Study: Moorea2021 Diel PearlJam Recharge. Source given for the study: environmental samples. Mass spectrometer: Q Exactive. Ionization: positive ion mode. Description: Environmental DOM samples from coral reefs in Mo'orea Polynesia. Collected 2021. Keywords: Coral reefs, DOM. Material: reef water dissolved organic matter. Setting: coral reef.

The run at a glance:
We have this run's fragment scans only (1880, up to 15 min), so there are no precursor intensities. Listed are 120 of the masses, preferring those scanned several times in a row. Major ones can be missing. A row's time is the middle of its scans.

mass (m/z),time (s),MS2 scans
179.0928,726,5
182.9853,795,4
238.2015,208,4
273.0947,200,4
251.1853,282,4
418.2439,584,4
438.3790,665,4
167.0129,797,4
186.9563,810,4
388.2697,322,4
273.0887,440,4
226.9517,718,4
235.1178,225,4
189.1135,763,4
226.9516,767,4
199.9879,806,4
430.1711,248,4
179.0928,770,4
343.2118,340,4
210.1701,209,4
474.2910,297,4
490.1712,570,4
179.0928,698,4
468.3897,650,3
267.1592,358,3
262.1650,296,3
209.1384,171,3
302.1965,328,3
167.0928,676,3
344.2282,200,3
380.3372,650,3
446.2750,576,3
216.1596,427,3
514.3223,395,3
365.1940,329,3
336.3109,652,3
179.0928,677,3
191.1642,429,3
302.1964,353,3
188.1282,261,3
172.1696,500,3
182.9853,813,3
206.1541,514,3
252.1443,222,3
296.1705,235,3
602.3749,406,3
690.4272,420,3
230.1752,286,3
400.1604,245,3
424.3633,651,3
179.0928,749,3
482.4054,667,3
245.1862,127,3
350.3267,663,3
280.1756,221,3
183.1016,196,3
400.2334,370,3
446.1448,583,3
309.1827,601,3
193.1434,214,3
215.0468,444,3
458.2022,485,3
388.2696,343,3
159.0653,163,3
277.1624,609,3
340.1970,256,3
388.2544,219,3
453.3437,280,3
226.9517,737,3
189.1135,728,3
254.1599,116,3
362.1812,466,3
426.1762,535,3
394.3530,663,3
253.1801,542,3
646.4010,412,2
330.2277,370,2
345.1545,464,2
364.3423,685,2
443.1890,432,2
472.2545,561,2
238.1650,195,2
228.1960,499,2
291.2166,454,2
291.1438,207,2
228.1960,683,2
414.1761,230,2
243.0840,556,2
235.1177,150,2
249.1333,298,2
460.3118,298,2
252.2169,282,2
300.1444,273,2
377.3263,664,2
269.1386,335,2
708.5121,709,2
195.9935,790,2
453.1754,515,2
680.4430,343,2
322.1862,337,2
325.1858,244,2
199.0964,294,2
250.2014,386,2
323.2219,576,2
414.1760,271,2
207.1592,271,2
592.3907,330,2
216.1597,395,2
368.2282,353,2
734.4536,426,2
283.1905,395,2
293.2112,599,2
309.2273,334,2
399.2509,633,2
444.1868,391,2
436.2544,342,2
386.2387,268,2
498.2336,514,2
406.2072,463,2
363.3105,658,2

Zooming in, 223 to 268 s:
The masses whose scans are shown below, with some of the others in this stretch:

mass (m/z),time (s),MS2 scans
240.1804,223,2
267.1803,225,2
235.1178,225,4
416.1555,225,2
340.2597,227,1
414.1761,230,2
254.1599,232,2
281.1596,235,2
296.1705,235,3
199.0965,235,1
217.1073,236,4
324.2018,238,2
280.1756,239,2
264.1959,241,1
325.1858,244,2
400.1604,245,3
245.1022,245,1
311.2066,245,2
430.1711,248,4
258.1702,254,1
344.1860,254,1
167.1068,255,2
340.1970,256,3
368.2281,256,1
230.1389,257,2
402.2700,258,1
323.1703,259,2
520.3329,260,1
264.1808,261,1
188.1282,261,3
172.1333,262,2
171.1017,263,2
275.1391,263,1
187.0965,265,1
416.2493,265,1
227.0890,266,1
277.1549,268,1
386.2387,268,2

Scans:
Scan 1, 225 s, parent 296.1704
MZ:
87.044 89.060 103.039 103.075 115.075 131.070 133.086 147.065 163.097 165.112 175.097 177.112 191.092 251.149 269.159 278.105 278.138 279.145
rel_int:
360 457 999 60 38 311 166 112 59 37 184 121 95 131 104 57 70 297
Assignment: [M+NH4]+ of C12H22O7; best candidate, uncertain: 1,4,7,10,13,16-hexaoxacyclooctadecan-2-one, O=C1COCCOCCOCCOCCOCCO1.
Peak assignments:
- 87.044: C4H7O2+
- 89.060: C4H9O2+
- 103.039: C4H7O3+ loss of C8H19NO4
- 103.075: C5H11O2+ loss of C7H15NO5
- 131.070: C6H11O3+ loss of C6H15NO4
- 133.086: C6H13O3+ loss of C6H13NO4
- 147.065: C6H11O4+ loss of C6H15NO3
- 163.097: C7H15O4+ loss of C5H11NO3
- 175.097: C8H15O4+ loss of C4H11NO3
- 177.112: C8H17O4+ loss of C4H9NO3
- 191.092: C8H15O5+ loss of C4H11NO2
- 251.149: C11H23O6+ loss of CH3NO
- 269.159: C11H25O7+ loss of HCN
- 279.145: C12H23O7+ loss of NH3
Chance of each structure for C12H22O7 [M+NH4]+:
- 1,4,7,10,13,16-hexaoxacyclooctadecan-2-one, O=C1COCCOCCOCCOCCOCCO1 0.66
- something else 0.34

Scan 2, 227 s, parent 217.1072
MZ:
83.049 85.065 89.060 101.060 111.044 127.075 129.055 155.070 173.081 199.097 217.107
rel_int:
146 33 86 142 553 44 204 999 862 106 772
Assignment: The ion is C10H17O5+.
Peak assignments:
- 83.049: C5H7O+ loss of C5H10O4
- 89.060: C4H9O2+ loss of C6H8O3
- 101.060: C5H9O2+ loss of C5H8O3
- 111.044: C6H7O2+ loss of C4H10O3
- 127.075: C7H11O2+ loss of C3H6O3
- 129.055: C6H9O3+ loss of C4H8O2
- 155.070: C8H11O3+ loss of C2H6O2
- 173.081: C8H13O4+ loss of C2H4O
- 199.097: C10H15O4+ loss of H2O
- 217.107: precursor

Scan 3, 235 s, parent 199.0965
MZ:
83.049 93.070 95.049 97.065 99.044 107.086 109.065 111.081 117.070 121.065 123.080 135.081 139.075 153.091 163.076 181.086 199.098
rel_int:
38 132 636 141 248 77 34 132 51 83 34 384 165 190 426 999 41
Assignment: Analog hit: Quinic acid | O=C(O)C1(O)CC(O)C(O)C(O)C1 | [M+H-2H2O]+ | delta +42.0470 | +C3H6. 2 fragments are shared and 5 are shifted. That gives C10H15O4+. The formula is firmer than the structure.
Peak assignments:
- 83.049: C5H7O+ loss of C5H8O3
- 95.049: C6H7O+ loss of C4H8O3
- 135.081: C9H11O+ loss of CH2O2 + H2O
- 139.075: C8H11O2+ loss of C2H4O2
- 153.091: C9H13O2+ loss of CH2O2
- 163.076: C10H11O2+ loss of 2 H2O
- 181.086: C10H13O3+ loss of H2O
- 199.098: precursor

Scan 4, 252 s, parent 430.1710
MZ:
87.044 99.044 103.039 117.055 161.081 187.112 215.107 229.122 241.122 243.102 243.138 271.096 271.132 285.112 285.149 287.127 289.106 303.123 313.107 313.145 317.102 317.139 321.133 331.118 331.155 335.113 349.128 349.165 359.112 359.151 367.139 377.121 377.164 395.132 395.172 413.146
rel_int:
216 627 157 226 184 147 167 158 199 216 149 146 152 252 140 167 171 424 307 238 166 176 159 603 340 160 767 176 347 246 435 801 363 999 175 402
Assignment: Likely formula C19H24O10 ([M+NH4]+, ion C19H28NO10+).
Peak assignments:
- 87.044: C4H7O2+
- 99.044: C5H7O2+
- 103.039: C4H7O3+
- 117.055: C5H9O3+
- 161.081: C7H13O4+
- 187.112: C13H15O+
- 215.107: C14H15O2+
- 229.122: C15H17O2+
- 241.122: C16H17O2+
- 243.138: C16H19O2+ loss of C3H9NO8
- 271.096: C16H15O4+
- 271.132: C17H19O3+
- 285.112: C17H17O4+
- 285.149: C18H21O3+
- 287.127: C17H19O4+
- 303.123: C17H19O5+
- 313.107: C18H17O5+
- 317.102: C17H17O6+
- 317.139: C18H21O5+
- 321.133: C17H21O6+ loss of C2H7NO4
- 331.118: C18H19O6+
- 335.113: C17H19O7+
- 349.128: C18H21O7+
- 359.112: C19H19O7+
- 367.139: C18H23O8+ loss of CH5NO2

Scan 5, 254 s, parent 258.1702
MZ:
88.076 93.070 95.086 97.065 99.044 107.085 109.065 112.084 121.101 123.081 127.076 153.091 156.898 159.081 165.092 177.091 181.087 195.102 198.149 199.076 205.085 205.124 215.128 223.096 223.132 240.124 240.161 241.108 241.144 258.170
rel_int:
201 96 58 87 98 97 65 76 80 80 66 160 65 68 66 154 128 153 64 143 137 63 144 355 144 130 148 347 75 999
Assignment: Tentative composition C13H24NO4+.
Peak assignments:
- 88.076: C4H10NO+ loss of C9H14O3
- 93.070: C7H9+ loss of C6H15NO4
- 95.086: C7H11+ loss of C6H13NO4
- 97.065: C6H9O+ loss of C7H15NO3
- 99.044: C5H7O2+ loss of C8H17NO2
- 107.085: C8H11+ loss of C5H13NO4
- 109.065: C7H9O+ loss of C6H15NO3
- 121.101: C9H13+ loss of C4H11NO4
- 123.081: C8H11O+ loss of C5H13NO3
- 127.076: C7H11O2+ loss of C6H13NO2
- 153.091: C9H13O2+ loss of C4H11NO2
- 159.081: C11H11O+
- 165.092: C10H13O2+
- 177.091: C11H13O2+
- 181.087: C10H13O3+
- 195.102: C11H15O3+
- 198.149: C11H20NO2+ loss of C2H4O2
- 215.128: C11H19O4+ loss of C2H5N
- 240.161: C13H22NO3+ loss of H2O
- 241.144: C13H21O4+ loss of NH3
- 258.170: precursor

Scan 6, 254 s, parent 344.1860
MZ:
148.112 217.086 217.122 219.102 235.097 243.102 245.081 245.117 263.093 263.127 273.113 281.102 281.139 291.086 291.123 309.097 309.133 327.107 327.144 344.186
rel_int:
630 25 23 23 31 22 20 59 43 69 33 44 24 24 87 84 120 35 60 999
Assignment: Tentative composition C20H26NO4+.
Peak assignments:
- 148.112: C10H14N+ loss of C10H12O4
- 235.097: C13H15O4+ loss of C7H11N
- 245.117: C15H17O3+ loss of C5H9NO
- 263.127: C15H19O4+ loss of C5H7N
- 273.113: C16H17O4+ loss of C4H9N
- 344.186: precursor

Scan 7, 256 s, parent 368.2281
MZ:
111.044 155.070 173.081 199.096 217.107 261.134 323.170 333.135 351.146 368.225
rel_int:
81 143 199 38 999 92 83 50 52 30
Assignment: The ion is C16H34NO8+. Much of the strong signal is not assigned to this ion.

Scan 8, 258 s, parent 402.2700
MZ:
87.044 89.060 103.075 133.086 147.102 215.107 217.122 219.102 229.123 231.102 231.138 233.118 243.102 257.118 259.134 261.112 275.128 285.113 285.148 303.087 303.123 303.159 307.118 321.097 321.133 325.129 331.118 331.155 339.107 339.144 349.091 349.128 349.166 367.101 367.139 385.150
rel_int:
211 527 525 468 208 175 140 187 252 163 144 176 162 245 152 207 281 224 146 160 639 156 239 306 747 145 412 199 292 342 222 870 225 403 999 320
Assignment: Likely formula C17H36O9 ([M+NH4]+, ion C17H40NO9+). Much of the strong signal is not assigned to this ion.

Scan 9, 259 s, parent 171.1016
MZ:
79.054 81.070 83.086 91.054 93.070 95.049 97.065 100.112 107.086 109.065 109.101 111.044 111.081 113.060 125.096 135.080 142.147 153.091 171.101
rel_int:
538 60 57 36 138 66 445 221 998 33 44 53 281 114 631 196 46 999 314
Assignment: Likely formula C9H14O3 ([M+H]+, ion C9H15O3+).
Peak assignments:
- 79.054: C6H7+ loss of C3H8O3
- 81.070: C6H9+ loss of C3H6O3
- 83.086: C6H11+ loss of C3H4O3
- 93.070: C7H9+ loss of C2H6O3
- 95.049: C6H7O+ loss of C3H8O2
- 97.065: C6H9O+ loss of C3H6O2
- 107.086: C8H11+ loss of CH2O2 + H2O
- 109.101: C8H13+ loss of CH2O3
- 111.044: C6H7O2+ loss of C3H8O
- 111.081: C7H11O+ loss of C2H4O2
- 113.060: C6H9O2+ loss of C3H6O
- 125.096: C8H13O+ loss of CH2O2
- 135.080: C9H11O+ loss of 2 H2O
- 153.091: C9H13O2+ loss of H2O
- 171.101: precursor

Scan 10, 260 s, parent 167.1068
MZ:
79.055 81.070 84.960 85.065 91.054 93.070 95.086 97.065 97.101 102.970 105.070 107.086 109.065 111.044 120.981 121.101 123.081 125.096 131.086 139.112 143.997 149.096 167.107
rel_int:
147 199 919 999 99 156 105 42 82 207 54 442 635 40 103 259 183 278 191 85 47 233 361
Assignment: Likely formula C10H14O2 ([M+H]+, ion C10H15O2+).
Peak assignments:
- 79.055: C6H7+ loss of C4H8O2
- 81.070: C6H9+ loss of C4H6O2
- 85.065: C5H9O+ loss of C5H6O
- 91.054: C7H7+ loss of C3H8O2
- 93.070: C7H9+ loss of C3H6O2
- 95.086: C7H11+ loss of C3H4O2
- 97.065: C6H9O+ loss of C4H6O
- 97.101: C7H13+ loss of C3H2O2
- 105.070: C8H9+ loss of C2H6O2
- 107.086: C8H11+ loss of C2H4O2
- 109.065: C7H9O+ loss of C3H6O
- 111.044: C6H7O2+ loss of C4H8
- 121.101: C9H13+ loss of CH2O2
- 123.081: C8H11O+ loss of C2H4O
- 125.096: C8H13O+ loss of C2H2O
- 131.086: C10H11+ loss of 2 H2O
- 139.112: C9H15O+ loss of CO
- 149.096: C10H13O+ loss of H2O
- 167.107: precursor

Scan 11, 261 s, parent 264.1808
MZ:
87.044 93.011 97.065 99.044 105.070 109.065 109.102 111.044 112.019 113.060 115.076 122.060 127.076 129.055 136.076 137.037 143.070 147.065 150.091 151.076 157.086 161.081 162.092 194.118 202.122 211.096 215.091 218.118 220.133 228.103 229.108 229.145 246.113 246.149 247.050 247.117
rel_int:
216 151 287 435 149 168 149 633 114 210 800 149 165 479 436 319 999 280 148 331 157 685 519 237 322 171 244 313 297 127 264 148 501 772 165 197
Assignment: The ion is C12H26NO5+. This scan alone may not settle the call.
Peak assignments:
- 87.044: C4H7O2+ loss of C8H19NO3
- 97.065: C6H9O+
- 99.044: C5H7O2+
- 105.070: C8H9+
- 109.065: C7H9O+
- 109.102: C8H13+
- 111.044: C6H7O2+
- 113.060: C6H9O2+
- 115.076: C6H11O2+ loss of C6H15NO3
- 127.076: C7H11O2+
- 129.055: C6H9O3+
- 143.070: C7H11O3+
- 147.065: C6H11O4+ loss of C6H15NO
- 150.091: C9H12NO+
- 151.076: C9H11O2+
- 161.081: C7H13O4+ loss of C5H13NO
- 162.092: C10H12NO+
- 194.118: C11H16NO2+

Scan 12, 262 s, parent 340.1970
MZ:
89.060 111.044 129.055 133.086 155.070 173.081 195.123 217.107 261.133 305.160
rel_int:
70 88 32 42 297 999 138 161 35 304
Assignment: Tentatively O=C(O)CCCCC(=O)OCCOCCOCCOCCO or a related isomer (C14H26O8, [M+NH4]+).
Peak assignments:
- 89.060: C4H9O2+
- 111.044: C6H7O2+
- 133.086: C6H13O3+
- 155.070: C8H11O3+
- 173.081: C8H13O4+
- 195.123: C8H19O5+ loss of C6H11NO3
- 305.160: C14H25O7+ loss of H2O + NH3
Chance of each structure for C14H26O8 [M+NH4]+:
- O=C(O)CCCCC(=O)OCCOCCOCCOCCO 0.27
- bis[2-(2-hydroxyethoxy)ethyl] hexanedioate, O=C(CCCCC(=O)OCCOCCO)OCCOCCO 0.06
- something else 0.67

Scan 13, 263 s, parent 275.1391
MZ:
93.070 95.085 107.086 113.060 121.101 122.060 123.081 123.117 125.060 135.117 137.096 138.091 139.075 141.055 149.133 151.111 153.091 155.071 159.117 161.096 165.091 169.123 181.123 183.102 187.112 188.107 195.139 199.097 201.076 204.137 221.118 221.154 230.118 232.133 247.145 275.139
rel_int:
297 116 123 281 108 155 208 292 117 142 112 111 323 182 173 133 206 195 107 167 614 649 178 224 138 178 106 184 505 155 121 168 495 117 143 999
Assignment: Tentative composition C15H19N2O3+.
Peak assignments:
- 93.070: C7H9+ loss of C8H10N2O3
- 95.085: C7H11+ loss of C8H8N2O3
- 107.086: C8H11+ loss of C7H8N2O3
- 113.060: C6H9O2+ loss of C9H10N2O
- 121.101: C9H13+ loss of C6H6N2O3
- 122.060: C7H8NO+ loss of C8H11NO2
- 123.081: C8H11O+ loss of C7H8N2O2
- 123.117: C9H15+ loss of C6H4N2O3
- 125.060: C7H9O2+ loss of C8H10N2O
- 135.117: C10H15+ loss of C5H4N2O3
- 137.096: C9H13O+ loss of C6H6N2O2
- 138.091: C8H12NO+ loss of C7H7NO2
- 139.075: C8H11O2+ loss of C7H8N2O
- 141.055: C7H9O3+ loss of C8H10N2
- 149.133: C11H17+ loss of C4H2N2O3
- 151.111: C10H15O+ loss of C5H4N2O2
- 153.091: C9H13O2+ loss of C6H6N2O
- 155.071: C8H11O3+ loss of C7H8N2
- 159.117: C12H15+ loss of C3H4N2O3
- 161.096: C11H13O+ loss of C4H6N2O2
- 165.091: C10H13O2+ loss of C5H6N2O
- 181.123: C11H17O2+ loss of C4H2N2O
- 183.102: C10H15O3+ loss of C5H4N2
- 187.112: C13H15O+ loss of C2H4N2O2
- 188.107: C12H14NO+ loss of C3H5NO2
- 221.118: C13H17O3+ loss of C2H2N2
- 230.118: C14H16NO2+ loss of CH3NO
- 232.133: C14H18NO2+ loss of HNCO
- 247.145: C14H19N2O2+ loss of CO
- 275.139: precursor

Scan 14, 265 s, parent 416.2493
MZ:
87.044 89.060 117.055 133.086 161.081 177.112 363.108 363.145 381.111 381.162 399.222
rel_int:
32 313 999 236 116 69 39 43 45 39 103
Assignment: Tentatively COC(=O)COCCOCCOCCOCCOCCOCCOCCO or a related isomer (C17H34O10, [M+NH4]+). Class: Carboxylic acids and derivatives.
Peak assignments:
- 89.060: C4H9O2+
- 117.055: C5H9O3+
- 133.086: C6H13O3+
- 161.081: C7H13O4+
- 177.112: C8H17O4+
- 399.222: C17H35O10+ loss of NH3
Chance of each structure for C17H34O10 [M+NH4]+:
- COC(=O)COCCOCCOCCOCCOCCOCCOCCO 0.38
- something else 0.62

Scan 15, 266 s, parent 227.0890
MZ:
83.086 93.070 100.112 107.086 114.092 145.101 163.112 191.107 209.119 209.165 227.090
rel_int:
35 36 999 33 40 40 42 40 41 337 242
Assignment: The ion is C9H16NaO5+. Another ion of the same compound would help confirm this. Much of the strong signal is not assigned to this ion.

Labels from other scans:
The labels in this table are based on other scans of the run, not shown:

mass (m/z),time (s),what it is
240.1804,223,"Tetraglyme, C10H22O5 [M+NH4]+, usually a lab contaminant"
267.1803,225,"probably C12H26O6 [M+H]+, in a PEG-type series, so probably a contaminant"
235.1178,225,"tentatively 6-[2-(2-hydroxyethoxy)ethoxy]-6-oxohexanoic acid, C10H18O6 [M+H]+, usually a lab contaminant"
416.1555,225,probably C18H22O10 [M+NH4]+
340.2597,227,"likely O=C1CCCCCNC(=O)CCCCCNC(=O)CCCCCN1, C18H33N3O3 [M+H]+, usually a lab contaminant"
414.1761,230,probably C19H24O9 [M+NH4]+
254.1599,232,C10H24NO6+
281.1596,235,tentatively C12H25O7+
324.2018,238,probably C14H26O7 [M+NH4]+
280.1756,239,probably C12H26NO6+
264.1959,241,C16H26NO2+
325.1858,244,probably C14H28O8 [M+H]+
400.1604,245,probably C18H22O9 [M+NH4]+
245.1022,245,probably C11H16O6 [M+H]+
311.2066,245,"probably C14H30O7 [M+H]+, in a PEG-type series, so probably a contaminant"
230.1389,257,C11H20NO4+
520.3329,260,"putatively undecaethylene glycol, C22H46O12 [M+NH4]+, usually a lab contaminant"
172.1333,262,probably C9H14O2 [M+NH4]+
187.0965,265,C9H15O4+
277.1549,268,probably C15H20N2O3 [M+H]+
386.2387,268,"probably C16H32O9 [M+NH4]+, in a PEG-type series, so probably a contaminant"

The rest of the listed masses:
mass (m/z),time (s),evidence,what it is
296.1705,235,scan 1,"tentatively 1,4,7,10,13,16-hexaoxacyclooctadecan-2-one, C12H22O7 [M+NH4]+, usually a lab contaminant"
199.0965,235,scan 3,C10H15O4+
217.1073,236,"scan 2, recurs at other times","C10H17O5+ (perhaps background, or a peak's tail)"
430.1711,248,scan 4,probably C19H24O10 [M+NH4]+
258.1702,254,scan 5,tentatively C13H24NO4+
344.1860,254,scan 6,tentatively C20H26NO4+
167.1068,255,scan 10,probably C10H14O2 [M+H]+
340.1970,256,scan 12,"tentatively O=C(O)CCCCC(=O)OCCOCCOCCOCCO or an isomer, C14H26O8 [M+NH4]+, usually a lab contaminant"
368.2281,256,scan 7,probably C16H34NO8+ (the spectrum may be mixed)
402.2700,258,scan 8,probably C17H36O9 [M+NH4]+ (the spectrum may be mixed)
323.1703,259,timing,"probably [M+H]+ of the molecule that gives 340.1970 (tentatively O=C(O)CCCCC(=O)OCCOCCOCCOCCO or an isomer), usually a lab contaminant"
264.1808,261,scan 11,probably C12H26NO5+
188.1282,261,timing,probably [M+NH4]+ of the molecule that gives 171.1017 (C9H14O3)
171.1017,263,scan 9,probably C9H14O3 [M+H]+
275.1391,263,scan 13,tentatively C15H19N2O3+
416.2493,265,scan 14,"tentatively COC(=O)COCCOCCOCCOCCOCCOCCOCCO or an isomer, C17H34O10 [M+NH4]+, usually a lab contaminant"
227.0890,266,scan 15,probably C9H16NaO5+ (the spectrum may be mixed)

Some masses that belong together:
- At 256 s, 2 masses probably come from one molecule, tentatively O=C(O)CCCCC(=O)OCCOCCOCCOCCO or an isomer (C14H26O8), usually a lab contaminant: 340.1970 [M+NH4]+ and 323.1703 [M+H]+.
- At 263 s, 2 masses probably come from one molecule, C9H14O3: 171.1017 [M+H]+ and 188.1282 [M+NH4]+.